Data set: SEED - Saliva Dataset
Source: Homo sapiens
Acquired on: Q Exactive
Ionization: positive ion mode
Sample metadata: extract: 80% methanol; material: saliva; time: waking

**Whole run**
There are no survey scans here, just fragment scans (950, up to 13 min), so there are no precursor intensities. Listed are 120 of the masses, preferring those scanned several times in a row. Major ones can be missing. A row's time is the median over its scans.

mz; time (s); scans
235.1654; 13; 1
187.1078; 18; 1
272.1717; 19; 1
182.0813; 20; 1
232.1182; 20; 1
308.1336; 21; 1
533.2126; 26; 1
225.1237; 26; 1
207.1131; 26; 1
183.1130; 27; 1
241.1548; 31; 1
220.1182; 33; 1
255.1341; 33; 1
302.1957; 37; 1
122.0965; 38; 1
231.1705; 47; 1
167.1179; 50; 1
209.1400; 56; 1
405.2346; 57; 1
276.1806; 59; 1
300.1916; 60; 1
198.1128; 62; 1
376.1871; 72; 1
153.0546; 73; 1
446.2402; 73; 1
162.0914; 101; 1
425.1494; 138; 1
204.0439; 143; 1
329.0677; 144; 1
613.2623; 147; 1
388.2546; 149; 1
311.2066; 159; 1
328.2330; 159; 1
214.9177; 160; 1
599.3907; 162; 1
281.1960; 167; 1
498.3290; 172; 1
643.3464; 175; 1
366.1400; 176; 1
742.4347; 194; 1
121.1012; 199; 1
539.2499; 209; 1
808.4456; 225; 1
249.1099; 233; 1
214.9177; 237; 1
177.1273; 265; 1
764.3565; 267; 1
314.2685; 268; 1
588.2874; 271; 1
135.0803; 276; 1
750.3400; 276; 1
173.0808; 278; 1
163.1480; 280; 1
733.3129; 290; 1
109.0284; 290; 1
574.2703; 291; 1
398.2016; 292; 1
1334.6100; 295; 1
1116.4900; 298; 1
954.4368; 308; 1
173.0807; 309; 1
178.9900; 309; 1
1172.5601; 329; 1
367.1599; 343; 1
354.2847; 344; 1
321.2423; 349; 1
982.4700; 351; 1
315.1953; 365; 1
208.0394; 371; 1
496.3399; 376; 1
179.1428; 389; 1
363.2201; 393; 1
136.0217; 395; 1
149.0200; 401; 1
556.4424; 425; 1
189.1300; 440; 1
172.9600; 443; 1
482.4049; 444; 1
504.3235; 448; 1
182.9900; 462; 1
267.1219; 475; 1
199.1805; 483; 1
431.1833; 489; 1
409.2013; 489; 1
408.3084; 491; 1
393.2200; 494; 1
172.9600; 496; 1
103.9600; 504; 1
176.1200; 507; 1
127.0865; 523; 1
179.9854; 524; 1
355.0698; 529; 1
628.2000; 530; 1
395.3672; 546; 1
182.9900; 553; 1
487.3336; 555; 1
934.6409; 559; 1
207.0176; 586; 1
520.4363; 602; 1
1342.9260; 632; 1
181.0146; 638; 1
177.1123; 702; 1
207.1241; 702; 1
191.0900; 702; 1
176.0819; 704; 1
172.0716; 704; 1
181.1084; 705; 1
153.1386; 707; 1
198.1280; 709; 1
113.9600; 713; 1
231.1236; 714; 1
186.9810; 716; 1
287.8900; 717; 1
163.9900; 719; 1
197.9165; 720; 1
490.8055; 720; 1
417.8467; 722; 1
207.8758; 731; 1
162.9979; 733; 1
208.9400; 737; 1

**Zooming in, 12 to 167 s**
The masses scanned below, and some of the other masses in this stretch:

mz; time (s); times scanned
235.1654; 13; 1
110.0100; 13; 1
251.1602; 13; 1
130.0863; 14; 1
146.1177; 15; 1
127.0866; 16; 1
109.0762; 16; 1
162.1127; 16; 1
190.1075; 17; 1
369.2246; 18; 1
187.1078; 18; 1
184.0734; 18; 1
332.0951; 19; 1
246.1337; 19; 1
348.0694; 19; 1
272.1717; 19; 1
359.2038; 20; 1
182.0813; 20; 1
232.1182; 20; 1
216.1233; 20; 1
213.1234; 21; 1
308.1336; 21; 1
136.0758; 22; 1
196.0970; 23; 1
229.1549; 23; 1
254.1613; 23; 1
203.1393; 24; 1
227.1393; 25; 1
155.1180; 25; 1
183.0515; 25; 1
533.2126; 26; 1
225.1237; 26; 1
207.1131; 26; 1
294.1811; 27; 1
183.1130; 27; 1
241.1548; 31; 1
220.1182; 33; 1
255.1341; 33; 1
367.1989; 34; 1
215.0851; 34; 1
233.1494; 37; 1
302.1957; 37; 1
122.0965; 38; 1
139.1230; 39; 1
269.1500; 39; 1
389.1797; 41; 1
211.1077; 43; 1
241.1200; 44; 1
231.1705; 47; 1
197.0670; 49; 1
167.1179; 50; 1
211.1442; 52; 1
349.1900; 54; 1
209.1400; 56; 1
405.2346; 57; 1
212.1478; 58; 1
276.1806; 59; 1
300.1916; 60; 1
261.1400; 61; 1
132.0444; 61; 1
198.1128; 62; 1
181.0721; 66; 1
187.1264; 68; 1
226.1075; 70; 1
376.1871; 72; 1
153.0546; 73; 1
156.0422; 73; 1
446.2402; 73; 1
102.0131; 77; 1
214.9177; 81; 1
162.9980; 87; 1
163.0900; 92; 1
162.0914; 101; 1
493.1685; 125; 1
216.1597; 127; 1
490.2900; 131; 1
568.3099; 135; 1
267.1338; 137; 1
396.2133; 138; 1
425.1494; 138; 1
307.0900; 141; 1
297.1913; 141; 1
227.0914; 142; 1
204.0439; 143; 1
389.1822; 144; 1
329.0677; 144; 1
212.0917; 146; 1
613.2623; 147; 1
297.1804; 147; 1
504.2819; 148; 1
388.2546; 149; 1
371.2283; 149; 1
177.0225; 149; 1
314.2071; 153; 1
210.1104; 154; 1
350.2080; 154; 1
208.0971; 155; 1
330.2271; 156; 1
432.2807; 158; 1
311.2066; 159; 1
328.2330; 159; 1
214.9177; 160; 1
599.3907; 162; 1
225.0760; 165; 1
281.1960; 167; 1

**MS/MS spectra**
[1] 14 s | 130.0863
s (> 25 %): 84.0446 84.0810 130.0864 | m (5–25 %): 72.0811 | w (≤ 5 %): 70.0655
The ion is C6H12NO2+. Class: Carboxylic acids and derivatives.
Peaks:
- m/z 130.0864 C6H12NO2+ precursor
- m/z 84.0810 C5H10N+ (CH2O2 lost)
- m/z 84.0446 C4H6NO+ (C2H6O lost)
- m/z 72.0811 C4H10N+ (C2H2O2 lost)
- m/z 70.0655 C4H8N+ (C2H4O2 lost)

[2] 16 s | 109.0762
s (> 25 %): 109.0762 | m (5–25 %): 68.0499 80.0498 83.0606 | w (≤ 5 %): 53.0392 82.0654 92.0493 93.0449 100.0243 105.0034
The ion is C6H9N2+.
Peaks:
- m/z 109.0762 C6H9N2+ precursor
- m/z 93.0449 C5H5N2+ (CH4 lost)
- m/z 92.0493 C6H6N+ (NH3 lost)
- m/z 83.0606 C4H7N2+ (C2H2 lost)
- m/z 82.0654 C5H8N+ (HCN lost)
- m/z 80.0498 C5H6N+ (CH3N lost)
- m/z 68.0499 C4H6N+ (C2H3N lost)
- m/z 53.0392 C4H5+ (C2H4N2 lost)

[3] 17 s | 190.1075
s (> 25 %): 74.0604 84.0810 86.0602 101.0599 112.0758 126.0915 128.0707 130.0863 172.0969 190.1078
The ion is C8H16NO4+.
Peaks:
- m/z 190.1078 C8H16NO4+ precursor
- m/z 172.0969 C8H14NO3+ (H2O lost)
- m/z 130.0863 C6H12NO2+ (C2H4O2 lost)
- m/z 128.0707 C6H10NO2+ (C2H6O2 lost)
- m/z 126.0915 C7H12NO+ (CH2O2 + H2O lost)
- m/z 112.0758 C6H10NO+ (C2H6O3 lost)
- m/z 101.0599 C5H9O2+ (C3H7NO2 lost)
- m/z 86.0602 C4H8NO+
- m/z 84.0810 C5H10N+
- m/z 74.0604 C3H8NO+

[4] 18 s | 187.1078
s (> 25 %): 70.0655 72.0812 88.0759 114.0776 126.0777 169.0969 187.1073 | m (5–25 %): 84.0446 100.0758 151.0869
Ion C8H15N2O3+, likely [M+H]+ of C8H14N2O3; structure open.
Peaks:
- m/z 187.1073 C8H15N2O3+ precursor
- m/z 169.0969 C8H13N2O2+ (H2O lost)
- m/z 151.0869 C8H11N2O+ (2 H2O lost)
- m/z 100.0758 C5H10NO+ (C3H5NO2 lost)
- m/z 88.0759 C4H10NO+ (C4H5NO2 lost)
- m/z 84.0446 C4H6NO+
- m/z 72.0812 C4H10N+
- m/z 70.0655 C4H8N+

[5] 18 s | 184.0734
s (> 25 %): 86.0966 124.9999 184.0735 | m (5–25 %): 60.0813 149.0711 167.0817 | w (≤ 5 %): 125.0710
Level 2: Phosphocholine | C5H15NO4P | [M]+ | C[N+](C)(C)CCOP(=O)(O)O Stereochemistry is not determined. Belongs to Organic nitrogen compounds / Organonitrogen compounds.
Peaks:
- m/z 184.0735 C5H15NO4P+ precursor
- m/z 124.9999 C2H6O4P+ (C3H9N lost)
- m/z 86.0966 C5H12N+ (H3PO4 lost)
- m/z 60.0813 C3H10N+ protonated trimethylamine

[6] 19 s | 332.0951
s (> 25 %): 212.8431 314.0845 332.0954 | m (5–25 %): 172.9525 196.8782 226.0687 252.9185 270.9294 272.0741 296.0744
Ion C11H19NNaO9+, likely [M+Na]+ of C11H19NO9; structure open.
Candidates for C11H19NO9 [M+Na]+, with the chance of each:
- N-acetylneuraminate, CC(=O)NC1C(O)CC(O)(C(=O)O)OC1C(O)C(O)CO: 0.25
- CC(=O)N(O)C1C(O)CC(O)(C(=O)O)OC1CC(O)CO: 0.07
- CC(=O)NC(O)(CC(=O)C(=O)O)CC(O)C(O)C(O)CO: 0.05
- CC(=O)NC1C(O)CC(O)(C(=O)O)OC(C(O)CO)C1O: 0.05
- none of these: 0.58
Peaks:
- m/z 332.0954 C11H19NNaO9+ precursor
- m/z 314.0845 C11H17NNaO8+ (H2O lost)
- m/z 272.0741 C9H15NNaO7+ (C2H4O2 lost)
- m/z 226.0687 C8H13NNaO5+

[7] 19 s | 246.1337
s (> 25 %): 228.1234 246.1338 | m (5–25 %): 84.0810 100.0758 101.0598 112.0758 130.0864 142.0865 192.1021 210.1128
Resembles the [M+H]+ spectrum of castanospermine (OC1CN2CCC(O)C2C(O)C1O, m/z 190.1074); the precursor differs by +C3H4O. Formula C11H19NO5, [M+H]+. The formula is firmer than the structure.
Peaks:
- m/z 246.1338 C11H20NO5+ precursor
- m/z 228.1234 C11H18NO4+ (H2O lost)
- m/z 210.1128 C11H16NO3+ (2 H2O lost)
- m/z 192.1021 C11H14NO2+ (3 H2O lost)
- m/z 142.0865 C7H12NO2+
- m/z 112.0758 C6H10NO+
- m/z 101.0598 C5H9O2+
- m/z 100.0758 C5H10NO+
- m/z 84.0810 C5H10N+

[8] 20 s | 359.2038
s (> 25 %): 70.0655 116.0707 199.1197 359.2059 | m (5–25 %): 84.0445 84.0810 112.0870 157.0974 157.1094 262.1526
[M+H]+ of C14H26N6O5; a weak lead is Arg-Ser-Pro, NC(N)=NCCCC(N)C(=O)NC(CO)C(=O)N1CCCC1C(=O)O or something close to it. Class: Polypeptides.
Peaks:
- m/z 359.2059 C14H27N6O5+ precursor
- m/z 199.1197 C8H15N4O2+
- m/z 157.1094 C6H13N4O+
- m/z 157.0974 C7H13N2O2+
- m/z 116.0707 C5H10NO2+
- m/z 112.0870 C5H10N3+
- m/z 84.0810 C5H10N+
- m/z 84.0445 C4H6NO+
- m/z 70.0655 C4H8N+

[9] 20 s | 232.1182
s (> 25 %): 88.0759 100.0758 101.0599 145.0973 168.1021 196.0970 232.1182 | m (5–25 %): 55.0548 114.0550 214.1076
Ion C10H18NO5+, likely [M+H]+ of C10H17NO5; structure open.
Peaks:
- m/z 232.1182 C10H18NO5+ precursor
- m/z 214.1076 C10H16NO4+ (H2O lost)
- m/z 196.0970 C10H14NO3+ (2 H2O lost)
- m/z 168.1021 C9H14NO2+ (CH2O2 + H2O lost)
- m/z 114.0550 C5H8NO2+
- m/z 101.0599 C5H9O2+
- m/z 100.0758 C5H10NO+
- m/z 88.0759 C4H10NO+
- m/z 55.0548 C4H7+

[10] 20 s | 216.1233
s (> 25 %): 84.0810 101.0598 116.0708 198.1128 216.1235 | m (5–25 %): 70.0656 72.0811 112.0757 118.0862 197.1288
Ion C10H18NO4+, likely [M+H]+ of C10H17NO4; structure open. Class: Carboxylic acids and derivatives.
Peaks:
- m/z 216.1235 C10H18NO4+ precursor
- m/z 198.1128 C10H16NO3+ (H2O lost)
- m/z 118.0862 C5H12NO2+ (C5H6O2 lost)
- m/z 116.0708 C5H10NO2+
- m/z 112.0757 C6H10NO+
- m/z 101.0598 C5H9O2+
- m/z 84.0810 C5H10N+
- m/z 72.0811 C4H10N+
- m/z 70.0656 C4H8N+

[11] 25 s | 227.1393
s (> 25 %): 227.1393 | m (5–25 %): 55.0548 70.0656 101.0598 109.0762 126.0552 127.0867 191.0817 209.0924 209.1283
The ion is C11H19N2O3+.
Peaks:
- m/z 227.1393 C11H19N2O3+ precursor
- m/z 209.1283 C11H17N2O2+ (H2O lost)
- m/z 127.0867 C6H11N2O+
- m/z 126.0552 C6H8NO2+
- m/z 109.0762 C6H9N2+
- m/z 101.0598 C5H9O2+
- m/z 70.0656 C4H8N+
- m/z 55.0548 C4H7+

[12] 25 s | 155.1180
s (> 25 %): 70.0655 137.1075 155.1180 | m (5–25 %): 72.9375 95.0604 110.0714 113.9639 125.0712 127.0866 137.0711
The ion is C8H15N2O+.
Peaks:
- m/z 155.1180 C8H15N2O+ precursor
- m/z 137.1075 C8H13N2+ (H2O lost)
- m/z 127.0866 C6H11N2O+ (C2H4 lost)
- m/z 125.0712 C6H9N2O+ (C2H6 lost)
- m/z 95.0604 C5H7N2+ (C3H8O lost)
- m/z 70.0655 C4H8N+ (C4H7NO lost)

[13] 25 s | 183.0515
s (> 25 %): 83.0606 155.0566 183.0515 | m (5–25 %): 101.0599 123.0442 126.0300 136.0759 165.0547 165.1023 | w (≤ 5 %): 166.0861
Ion C6H7N4O3+, likely [M+H]+ of C6H6N4O3; structure open.
Candidates for C6H6N4O3 [M+H]+, with the chance of each:
- 1-methyluric acid, Cn1c(=O)[nH]c2[nH]c(=O)[nH]c2c1=O: 0.17
- 3-methyl-4,9-dihydropurine-2,6,8-trione, CN1C(=O)NC(=O)C2=NC(=O)NC21: 0.03
- none of these: 0.80
Peaks:
- m/z 183.0515 C6H7N4O3+ precursor
- m/z 155.0566 C5H7N4O2+ (CO lost)
- m/z 126.0300 C4H4N3O2+ (C2H3NO lost)
- m/z 83.0606 C4H7N2+ (C2N2O3 lost)

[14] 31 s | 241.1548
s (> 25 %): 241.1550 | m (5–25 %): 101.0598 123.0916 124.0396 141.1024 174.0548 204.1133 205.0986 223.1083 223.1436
The ion is C12H21N2O3+.
Peaks:
- m/z 241.1550 C12H21N2O3+ precursor
- m/z 223.1436 C12H19N2O2+ (H2O lost)
- m/z 141.1024 C7H13N2O+
- m/z 124.0396 C6H6NO2+
- m/z 123.0916 C7H11N2+
- m/z 101.0598 C5H9O2+

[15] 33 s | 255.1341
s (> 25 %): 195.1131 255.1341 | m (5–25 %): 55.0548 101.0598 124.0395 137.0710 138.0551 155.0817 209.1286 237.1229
The ion is C12H19N2O4+.
Peaks:
- m/z 255.1341 C12H19N2O4+ precursor
- m/z 237.1229 C12H17N2O3+ (H2O lost)
- m/z 209.1286 C11H17N2O2+ (CH2O2 lost)
- m/z 195.1131 C10H15N2O2+ (C2H4O2 lost)
- m/z 155.0817 C7H11N2O2+
- m/z 138.0551 C7H8NO2+
- m/z 137.0710 C7H9N2O+
- m/z 124.0395 C6H6NO2+
- m/z 101.0598 C5H9O2+
- m/z 55.0548 C4H7+

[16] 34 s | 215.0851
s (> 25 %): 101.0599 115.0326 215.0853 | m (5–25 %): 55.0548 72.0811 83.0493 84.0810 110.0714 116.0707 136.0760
Ion C9H15N2O2S+, likely [M+H]+ of C9H14N2O2S; structure open.
Peaks:
- m/z 215.0853 C9H15N2O2S+ precursor
- m/z 136.0760 C8H10NO+ (CH5NOS lost)
- m/z 116.0707 C5H10NO2+ (C4H5NS lost)
- m/z 115.0326 C4H7N2S+
- m/z 101.0599 C5H9O2+
- m/z 84.0810 C5H10N+
- m/z 83.0493 C5H7O+
- m/z 72.0811 C4H10N+
- m/z 55.0548 C4H7+

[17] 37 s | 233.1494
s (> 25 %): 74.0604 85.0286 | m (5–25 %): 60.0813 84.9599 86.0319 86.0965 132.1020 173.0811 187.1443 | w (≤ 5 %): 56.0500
Ion C10H21N2O4+, likely [M+H]+ of C10H20N2O4; structure open. Class: Carboxylic acids and derivatives.
Peaks:
- m/z 187.1443 C9H19N2O2+ (CH2O2 lost)
- m/z 173.0811 C8H13O4+ (C2H8N2 lost)
- m/z 132.1020 C6H14NO2+
- m/z 86.0965 C5H12N+
- m/z 85.0286 C4H5O2+
- m/z 74.0604 C3H8NO+
- m/z 60.0813 C3H10N+
- m/z 56.0500 C3H6N+

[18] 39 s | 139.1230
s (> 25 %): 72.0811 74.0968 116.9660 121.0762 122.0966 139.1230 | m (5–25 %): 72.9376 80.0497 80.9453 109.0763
The ion is C8H15N2+.
Peaks:
- m/z 139.1230 C8H15N2+ precursor
- m/z 122.0966 C8H12N+ (NH3 lost)
- m/z 109.0763 C6H9N2+ (C2H6 lost)
- m/z 80.0497 C5H6N+ (C3H9N lost)
- m/z 74.0968 C4H12N+ (C4H3N lost)
- m/z 72.0811 C4H10N+ (C4H5N lost)

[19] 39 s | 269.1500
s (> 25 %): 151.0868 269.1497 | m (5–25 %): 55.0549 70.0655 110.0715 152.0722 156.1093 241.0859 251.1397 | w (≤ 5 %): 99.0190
Best ion formula, uncertain: C13H21N2O4+.
Peaks:
- m/z 269.1497 C13H21N2O4+ precursor
- m/z 251.1397 C13H19N2O3+ (H2O lost)
- m/z 151.0868 C8H11N2O+
- m/z 99.0190 C3H3N2O2+
- m/z 70.0655 C4H8N+
- m/z 55.0549 C4H7+

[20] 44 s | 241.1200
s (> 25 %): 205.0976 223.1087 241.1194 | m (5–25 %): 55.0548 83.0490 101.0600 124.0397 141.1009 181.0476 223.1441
Precursor loses H2O to 223.1087. Small ions: 124.0397 C6H6NO2+, 101.0600 C5H9O2+, 83.0490 C5H7O+, 55.0548 C4H7+.

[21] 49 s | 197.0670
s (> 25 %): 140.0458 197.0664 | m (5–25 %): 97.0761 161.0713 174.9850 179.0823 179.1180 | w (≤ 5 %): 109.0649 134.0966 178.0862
Ion C7H9N4O3+, likely [M+H]+ of C7H8N4O3; structure open.

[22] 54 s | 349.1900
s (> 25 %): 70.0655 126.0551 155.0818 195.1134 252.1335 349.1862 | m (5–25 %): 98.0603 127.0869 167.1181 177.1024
Small ions: 167.1181 C9H15N2O+, 155.0818 C7H11N2O2+, 127.0869 C6H11N2O+, 126.0551 C6H8NO2+, 98.0603 C5H8NO+, 70.0655 C4H8N+. Often a marker: 70.0655 (proline immonium); isomers are possible.

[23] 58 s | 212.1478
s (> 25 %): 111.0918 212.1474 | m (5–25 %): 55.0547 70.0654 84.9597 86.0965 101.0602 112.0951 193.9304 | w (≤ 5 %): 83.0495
Best ion formula, uncertain: C11H19N2O2+. What was isolated is the M+1 isotope of that ion.

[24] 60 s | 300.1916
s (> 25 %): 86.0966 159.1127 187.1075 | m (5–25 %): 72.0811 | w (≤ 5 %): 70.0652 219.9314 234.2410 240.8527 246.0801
Best ion formula, uncertain: C14H26N3O4+. This ion alone may not settle the call.
Peaks:
- m/z 187.1075 C8H15N2O3+
- m/z 159.1127 C7H15N2O2+
- m/z 86.0966 C5H12N+
- m/z 72.0811 C4H10N+
- m/z 70.0652 C4H8N+

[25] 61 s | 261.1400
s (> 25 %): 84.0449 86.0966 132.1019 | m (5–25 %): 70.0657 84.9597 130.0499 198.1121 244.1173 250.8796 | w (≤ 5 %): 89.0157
Small ions: 86.0966 C5H12N+, 84.0449 C4H6NO+, 70.0657 C4H8N+. Often a marker: 86.0966 (leucine or isoleucine immonium), 84.0449 (glutamate or glutamine fragment); isomers are possible.

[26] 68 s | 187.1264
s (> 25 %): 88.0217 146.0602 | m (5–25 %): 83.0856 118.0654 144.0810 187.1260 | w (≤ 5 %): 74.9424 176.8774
Best ion formula, uncertain: C9H19N2S+. This spectrum alone may not be enough to confirm it. Much of the strong signal is not assigned to this ion.

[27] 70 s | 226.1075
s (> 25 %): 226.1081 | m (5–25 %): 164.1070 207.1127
The ion is C11H16NO4+. This scan alone may not settle the call.

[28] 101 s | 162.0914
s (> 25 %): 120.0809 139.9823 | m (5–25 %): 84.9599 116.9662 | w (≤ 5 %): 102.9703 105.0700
Best ion formula, uncertain: C10H12NO+.
Peaks:
- m/z 120.0809 C8H10N+ (C2H2O lost)
- m/z 105.0700 C8H9+ (C2H3NO lost)

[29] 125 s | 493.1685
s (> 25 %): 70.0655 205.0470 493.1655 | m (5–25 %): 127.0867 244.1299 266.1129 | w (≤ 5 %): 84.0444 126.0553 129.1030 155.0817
Small ions: 127.0867 C6H11N2O+, 70.0655 C4H8N+. Often a marker: 70.0655 (proline immonium); isomers are possible.

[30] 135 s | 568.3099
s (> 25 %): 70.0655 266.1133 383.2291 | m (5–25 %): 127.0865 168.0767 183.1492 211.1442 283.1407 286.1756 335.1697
Ion C25H42N7O8+, likely [M+H]+ of C25H41N7O8; structure open. Class: Polypeptides.
Peaks:
- m/z 383.2291 C18H31N4O5+
- m/z 335.1697 C15H27O8+
- m/z 286.1756 C13H24N3O4+
- m/z 283.1407 C12H19N4O4+
- m/z 266.1133 C12H16N3O4+
- m/z 211.1442 C11H19N2O2+
- m/z 183.1492 C10H19N2O+
- m/z 168.0767 C7H10N3O2+
- m/z 127.0865 C6H11N2O+
- m/z 70.0655 C4H8N+

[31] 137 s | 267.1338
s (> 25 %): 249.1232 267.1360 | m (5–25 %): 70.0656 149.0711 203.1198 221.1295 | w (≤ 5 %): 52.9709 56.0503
Precursor loses H2O to 249.1232, CH2O2 to 221.1295. Small ions: 70.0656 C4H8N+. Often a marker: 70.0656 (proline immonium); isomers are possible.

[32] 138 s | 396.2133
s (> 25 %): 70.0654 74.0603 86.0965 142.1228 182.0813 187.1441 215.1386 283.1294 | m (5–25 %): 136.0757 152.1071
Ion C19H30N3O6+, likely [M+H]+ of C19H29N3O6; structure open. Class: Polypeptides.
Candidates for C19H29N3O6 [M+H]+, with the chance of each:
- Thr-Leu-Tyr, CC(C)CC(NC(=O)C(N)C(C)O)C(=O)NC(Cc1ccc(O)cc1)C(=O)O: 0.27
- Thr-Ile-Tyr, CCC(C)C(NC(=O)C(N)C(C)O)C(=O)NC(Cc1ccc(O)cc1)C(=O)O: 0.11
- none of these: 0.62
Peaks:
- m/z 283.1294 C13H19N2O5+
- m/z 215.1386 C10H19N2O3+
- m/z 187.1441 C9H19N2O2+
- m/z 182.0813 C9H12NO3+
- m/z 152.1071 C9H14NO+
- m/z 142.1228 C8H16NO+
- m/z 136.0757 C8H10NO+
- m/z 86.0965 C5H12N+
- m/z 74.0603 C3H8NO+
- m/z 70.0654 C4H8N+

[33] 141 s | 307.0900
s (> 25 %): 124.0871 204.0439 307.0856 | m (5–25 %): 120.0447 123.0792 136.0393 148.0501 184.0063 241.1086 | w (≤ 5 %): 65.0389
Small ions: 148.0501 C7H6N3O+, 124.0871 C6H10N3+, 65.0389 C5H5+.

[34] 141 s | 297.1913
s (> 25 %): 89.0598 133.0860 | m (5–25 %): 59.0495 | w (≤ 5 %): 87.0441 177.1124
Ion C13H29O7+, likely [M+H]+ of C13H28O7; structure open. Class: Organooxygen compounds.
Candidates for C13H28O7 [M+H]+, with the chance of each:
- hexaethylene glycol monomethyl ether, COCCOCCOCCOCCOCCOCCO: 0.19
- CC(CO)OCCOCCOCCOCCOCCO (in silico): 0.11
- OCCCOCCOCCOCCOCCOCCO: 0.10
- CC(O)COCCOCCOCCOCCOCCO: 0.09
- none of these: 0.51
Peaks:
- m/z 177.1124 C8H17O4+
- m/z 133.0860 C6H13O3+
- m/z 89.0598 C4H9O2+
- m/z 87.0441 C4H7O2+
- m/z 59.0495 C3H7O+

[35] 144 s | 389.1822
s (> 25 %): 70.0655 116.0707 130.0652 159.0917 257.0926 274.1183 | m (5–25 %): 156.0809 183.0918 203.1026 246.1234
Likely NC(Cc1c[nH]c2ccccc12)C(=O)NC(CO)C(=O)N1CCCC1C(=O)O or a close isomer (C19H24N4O5, [M+H]+). Class: Carboxylic acids and derivatives.
Peaks:
- m/z 274.1183 C14H16N3O3+
- m/z 257.0926 C14H13N2O3+
- m/z 246.1234 C13H16N3O2+
- m/z 203.1026 C8H15N2O4+
- m/z 183.0918 C12H11N2+
- m/z 159.0917 C10H11N2+
- m/z 156.0809 C11H10N+
- m/z 130.0652 C9H8N+
- m/z 116.0707 C5H10NO2+
- m/z 70.0655 C4H8N+

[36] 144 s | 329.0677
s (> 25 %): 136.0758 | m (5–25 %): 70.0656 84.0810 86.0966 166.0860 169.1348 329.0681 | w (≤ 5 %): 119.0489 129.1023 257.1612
Ion C13H14N4NaO3S+, likely [M+Na]+ of C13H14N4O3S; structure open. This ion alone may not settle the call.
Peaks:
- m/z 329.0681 C13H14N4NaO3S+ precursor
- m/z 166.0860 C9H12NO2+
- m/z 136.0758 C8H10NO+
- m/z 119.0489 C8H7O+
- m/z 84.0810 C5H10N+
- m/z 70.0656 C4H8N+

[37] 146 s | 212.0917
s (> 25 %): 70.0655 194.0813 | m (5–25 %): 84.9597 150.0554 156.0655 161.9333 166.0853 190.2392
Ion C10H14NO4+, likely [M+H]+ of C10H13NO4; structure open.
Peaks:
- m/z 194.0813 C10H12NO3+ (H2O lost)
- m/z 156.0655 C7H10NO3+ (C3H4O lost)
- m/z 150.0554 C8H8NO2+ (C2H6O2 lost)
- m/z 70.0655 C4H8N+

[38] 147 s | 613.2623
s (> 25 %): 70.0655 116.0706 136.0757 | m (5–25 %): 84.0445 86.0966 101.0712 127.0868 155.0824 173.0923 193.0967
The ion is C29H37N6O9+. Class: Polypeptides.
Peaks:
- m/z 193.0967 C10H13N2O2+
- m/z 173.0923 C7H13N2O3+
- m/z 155.0824 C7H11N2O2+
- m/z 136.0757 C8H10NO+
- m/z 127.0868 C6H11N2O+
- m/z 116.0706 C5H10NO2+
- m/z 101.0712 C4H9N2O+
- m/z 86.0966 C5H12N+
- m/z 84.0445 C4H6NO+
- m/z 70.0655 C4H8N+

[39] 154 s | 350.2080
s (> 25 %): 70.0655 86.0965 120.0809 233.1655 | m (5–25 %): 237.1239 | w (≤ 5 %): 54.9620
[M+H]+ of C18H27N3O4; a weak lead is Phe-Ile-Ala, CCC(C)C(NC(=O)C(N)Cc1ccccc1)C(=O)NC(C)C(=O)O or something close to it. Class: Polypeptides.
Candidates for C18H27N3O4 [M+H]+, with the chance of each:
- Phe-Ile-Ala, CCC(C)C(NC(=O)C(N)Cc1ccccc1)C(=O)NC(C)C(=O)O: 0.06
- Leu-Phe-Ala, CC(C)CC(N)C(=O)NC(Cc1ccccc1)C(=O)NC(C)C(=O)O: 0.06
- Ile-Phe-Ala, CCC(C)C(N)C(=O)NC(Cc1ccccc1)C(=O)NC(C)C(=O)O: 0.04
- Phe-Ala-Ile, CCC(C)C(NC(=O)C(C)NC(=O)C(N)Cc1ccccc1)C(=O)O: 0.03
- none of these: 0.81
Peaks:
- m/z 237.1239 C12H17N2O3+
- m/z 233.1655 C14H21N2O+
- m/z 120.0809 C8H10N+
- m/z 86.0965 C5H12N+
- m/z 70.0655 C4H8N+

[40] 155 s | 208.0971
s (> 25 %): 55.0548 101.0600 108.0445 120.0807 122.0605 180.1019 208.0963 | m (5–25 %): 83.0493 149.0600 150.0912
The ion is C11H14NO3+.
Candidates, with the chance of each:
- 5-[2-formyl-5-(hydroxymethyl)pyrrol-1-yl]pentanoic acid, O=Cc1ccc(CO)n1CCCCC(=O)O as [M+H-H2O]+ (in silico): 0.06
- CC(C)C1C(=O)OCc2ccc(C=O)n21 as [M+H]+: 0.06
- CC(CC(=O)O)Cn1c(C=O)ccc1CO as [M+H-H2O]+ (in silico): 0.03
- none of these: 0.85
Peaks:
- m/z 208.0963 C11H14NO3+ precursor
- m/z 180.1019 C10H14NO2+ (CO lost)
- m/z 150.0912 C9H12NO+ (C2H2O2 lost)
- m/z 149.0600 C9H9O2+ (C2H5NO lost)
- m/z 122.0605 C7H8NO+ (C4H6O2 lost)
- m/z 120.0807 C8H10N+ (C3H4O3 lost)
- m/z 108.0445 C6H6NO+
- m/z 101.0600 C5H9O2+
- m/z 83.0493 C5H7O+
- m/z 55.0548 C4H7+

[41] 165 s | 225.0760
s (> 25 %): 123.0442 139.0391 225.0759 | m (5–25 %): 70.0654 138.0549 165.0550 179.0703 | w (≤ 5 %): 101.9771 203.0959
Formula C11H12O5 ([M+H]+), rings plus double bonds: 6. No structure assigned.
Peaks:
- m/z 225.0759 C11H13O5+ precursor
- m/z 179.0703 C10H11O3+ (CH2O2 lost)
- m/z 165.0550 C9H9O3+ (C2H4O2 lost)
- m/z 139.0391 C7H7O3+ (C4H6O2 lost)
- m/z 123.0442 C7H7O2+

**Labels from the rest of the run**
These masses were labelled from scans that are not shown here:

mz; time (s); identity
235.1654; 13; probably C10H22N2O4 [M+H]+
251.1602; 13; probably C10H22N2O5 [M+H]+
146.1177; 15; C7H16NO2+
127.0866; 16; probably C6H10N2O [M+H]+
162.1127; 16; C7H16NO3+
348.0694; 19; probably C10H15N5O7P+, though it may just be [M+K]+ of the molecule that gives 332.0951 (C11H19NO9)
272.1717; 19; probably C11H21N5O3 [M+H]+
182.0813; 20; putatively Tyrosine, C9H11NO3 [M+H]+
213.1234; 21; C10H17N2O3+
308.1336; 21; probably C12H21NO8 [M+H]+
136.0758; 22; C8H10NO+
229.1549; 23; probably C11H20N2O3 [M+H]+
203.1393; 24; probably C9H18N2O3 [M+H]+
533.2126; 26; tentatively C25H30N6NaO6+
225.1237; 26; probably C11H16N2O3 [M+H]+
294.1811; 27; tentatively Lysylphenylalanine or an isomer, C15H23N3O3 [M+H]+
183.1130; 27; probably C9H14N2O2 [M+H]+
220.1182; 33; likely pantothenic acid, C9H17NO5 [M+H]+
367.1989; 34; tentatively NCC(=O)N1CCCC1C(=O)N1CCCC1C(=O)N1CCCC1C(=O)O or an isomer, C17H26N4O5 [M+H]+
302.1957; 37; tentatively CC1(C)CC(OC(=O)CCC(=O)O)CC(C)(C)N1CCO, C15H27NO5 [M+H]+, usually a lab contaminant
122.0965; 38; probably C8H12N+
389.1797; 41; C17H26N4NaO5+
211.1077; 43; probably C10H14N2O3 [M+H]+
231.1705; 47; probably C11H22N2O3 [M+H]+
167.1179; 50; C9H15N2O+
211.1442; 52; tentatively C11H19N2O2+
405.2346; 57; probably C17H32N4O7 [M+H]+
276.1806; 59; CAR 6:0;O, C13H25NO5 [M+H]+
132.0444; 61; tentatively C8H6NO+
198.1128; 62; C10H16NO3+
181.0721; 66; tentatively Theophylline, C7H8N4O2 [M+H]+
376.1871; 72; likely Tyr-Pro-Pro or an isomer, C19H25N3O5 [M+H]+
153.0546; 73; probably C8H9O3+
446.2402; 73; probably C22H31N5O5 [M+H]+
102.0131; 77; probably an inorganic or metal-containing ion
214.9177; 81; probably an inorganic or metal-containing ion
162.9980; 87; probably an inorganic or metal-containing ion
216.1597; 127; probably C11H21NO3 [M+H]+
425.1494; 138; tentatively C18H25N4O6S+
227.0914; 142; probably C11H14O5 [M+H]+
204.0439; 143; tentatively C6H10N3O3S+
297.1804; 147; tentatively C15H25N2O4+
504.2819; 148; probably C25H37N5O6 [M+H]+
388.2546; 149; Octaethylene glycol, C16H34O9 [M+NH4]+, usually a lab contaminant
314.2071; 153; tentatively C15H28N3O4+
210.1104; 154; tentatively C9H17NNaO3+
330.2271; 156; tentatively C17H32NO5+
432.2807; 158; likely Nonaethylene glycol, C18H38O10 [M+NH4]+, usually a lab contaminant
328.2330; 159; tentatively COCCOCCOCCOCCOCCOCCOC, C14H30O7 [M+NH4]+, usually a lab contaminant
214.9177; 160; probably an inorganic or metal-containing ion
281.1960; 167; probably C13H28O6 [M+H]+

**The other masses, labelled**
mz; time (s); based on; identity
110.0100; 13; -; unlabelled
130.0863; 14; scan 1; C6H12NO2+
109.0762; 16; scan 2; C6H9N2+
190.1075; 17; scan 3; C8H16NO4+
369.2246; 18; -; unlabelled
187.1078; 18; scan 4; probably C8H14N2O3 [M+H]+
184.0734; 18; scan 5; putatively Phosphocholine, C5H15NO4P [M]+
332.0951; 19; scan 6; probably C11H19NO9 [M+Na]+
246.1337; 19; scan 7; probably C11H19NO5 [M+H]+
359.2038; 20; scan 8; tentatively Arg-Ser-Pro or an isomer, C14H26N6O5 [M+H]+
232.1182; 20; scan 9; probably C10H17NO5 [M+H]+
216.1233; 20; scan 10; probably C10H17NO4 [M+H]+
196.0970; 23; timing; probably [M+H-2H2O]+ of the molecule that gives 232.1182 (C10H17NO5)
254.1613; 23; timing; probably [M+H-H2O]+ of the molecule that gives 272.1717 (C11H21N5O3)
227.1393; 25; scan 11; C11H19N2O3+
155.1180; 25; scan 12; C8H15N2O+
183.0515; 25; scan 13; probably C6H6N4O3 [M+H]+
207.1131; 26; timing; probably [M+H-H2O]+ of the molecule that gives 225.1237 (C11H16N2O3)
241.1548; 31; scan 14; C12H21N2O3+
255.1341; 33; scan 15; C12H19N2O4+
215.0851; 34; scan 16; probably C9H14N2O2S [M+H]+
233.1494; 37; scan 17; probably C10H20N2O4 [M+H]+
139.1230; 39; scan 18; C8H15N2+
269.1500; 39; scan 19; tentatively C13H21N2O4+
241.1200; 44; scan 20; unlabelled
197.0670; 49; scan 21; probably C7H8N4O3 [M+H]+
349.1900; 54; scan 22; unlabelled
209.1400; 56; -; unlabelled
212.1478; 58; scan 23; perhaps an isotope peak of C11H19N2O2+
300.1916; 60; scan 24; tentatively C14H26N3O4+
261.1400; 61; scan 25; unlabelled
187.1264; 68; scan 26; tentatively C9H19N2S+ (the spectrum may be mixed)
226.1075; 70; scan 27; probably C11H16NO4+
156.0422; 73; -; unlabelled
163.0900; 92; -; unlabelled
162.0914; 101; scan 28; tentatively C10H12NO+
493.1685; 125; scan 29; unlabelled
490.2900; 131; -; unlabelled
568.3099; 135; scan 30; probably C25H41N7O8 [M+H]+
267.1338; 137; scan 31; unlabelled
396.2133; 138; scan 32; probably C19H29N3O6 [M+H]+
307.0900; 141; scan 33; unlabelled
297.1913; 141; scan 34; probably C13H28O7 [M+H]+
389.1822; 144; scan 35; likely NC(Cc1c[nH]c2ccccc12)C(=O)NC(CO)C(=O)N1CCCC1C(=O)O or an isomer, C19H24N4O5 [M+H]+
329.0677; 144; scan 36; probably C13H14N4O3S [M+Na]+
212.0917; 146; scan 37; probably C10H13NO4 [M+H]+
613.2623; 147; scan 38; C29H37N6O9+
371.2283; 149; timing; probably [M+H]+ of the molecule that gives 388.2546 (Octaethylene glycol), usually a lab contaminant
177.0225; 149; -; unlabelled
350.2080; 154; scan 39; tentatively Phe-Ile-Ala or an isomer, C18H27N3O4 [M+H]+
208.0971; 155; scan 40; C11H14NO3+
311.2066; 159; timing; probably [M+H]+ of the molecule that gives 328.2330 (tentatively COCCOCCOCCOCCOCCOCCOC), usually a lab contaminant
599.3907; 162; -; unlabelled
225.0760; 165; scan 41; probably C11H12O5 [M+H]+

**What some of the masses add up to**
- At 19 s, 2 masses probably come from one molecule, C11H21N5O3: 272.1717 [M+H]+ and 254.1613 [M+H-H2O]+.
- At 20 s, 2 masses probably come from one molecule, C10H17NO5: 232.1182 [M+H]+ and 196.0970 [M+H-2H2O]+.
- At 26 s, 2 masses probably come from one molecule, C11H16N2O3: 225.1237 [M+H]+ and 207.1131 [M+H-H2O]+.
- At 149 s, 2 masses probably come from one molecule, Octaethylene glycol (C16H34O9), usually a lab contaminant: 388.2546 [M+NH4]+ and 371.2283 [M+H]+.
- At 159 s, 2 masses probably come from one molecule, tentatively COCCOCCOCCOCCOCCOCCOC (C14H30O7), usually a lab contaminant: 328.2330 [M+NH4]+ and 311.2066 [M+H]+.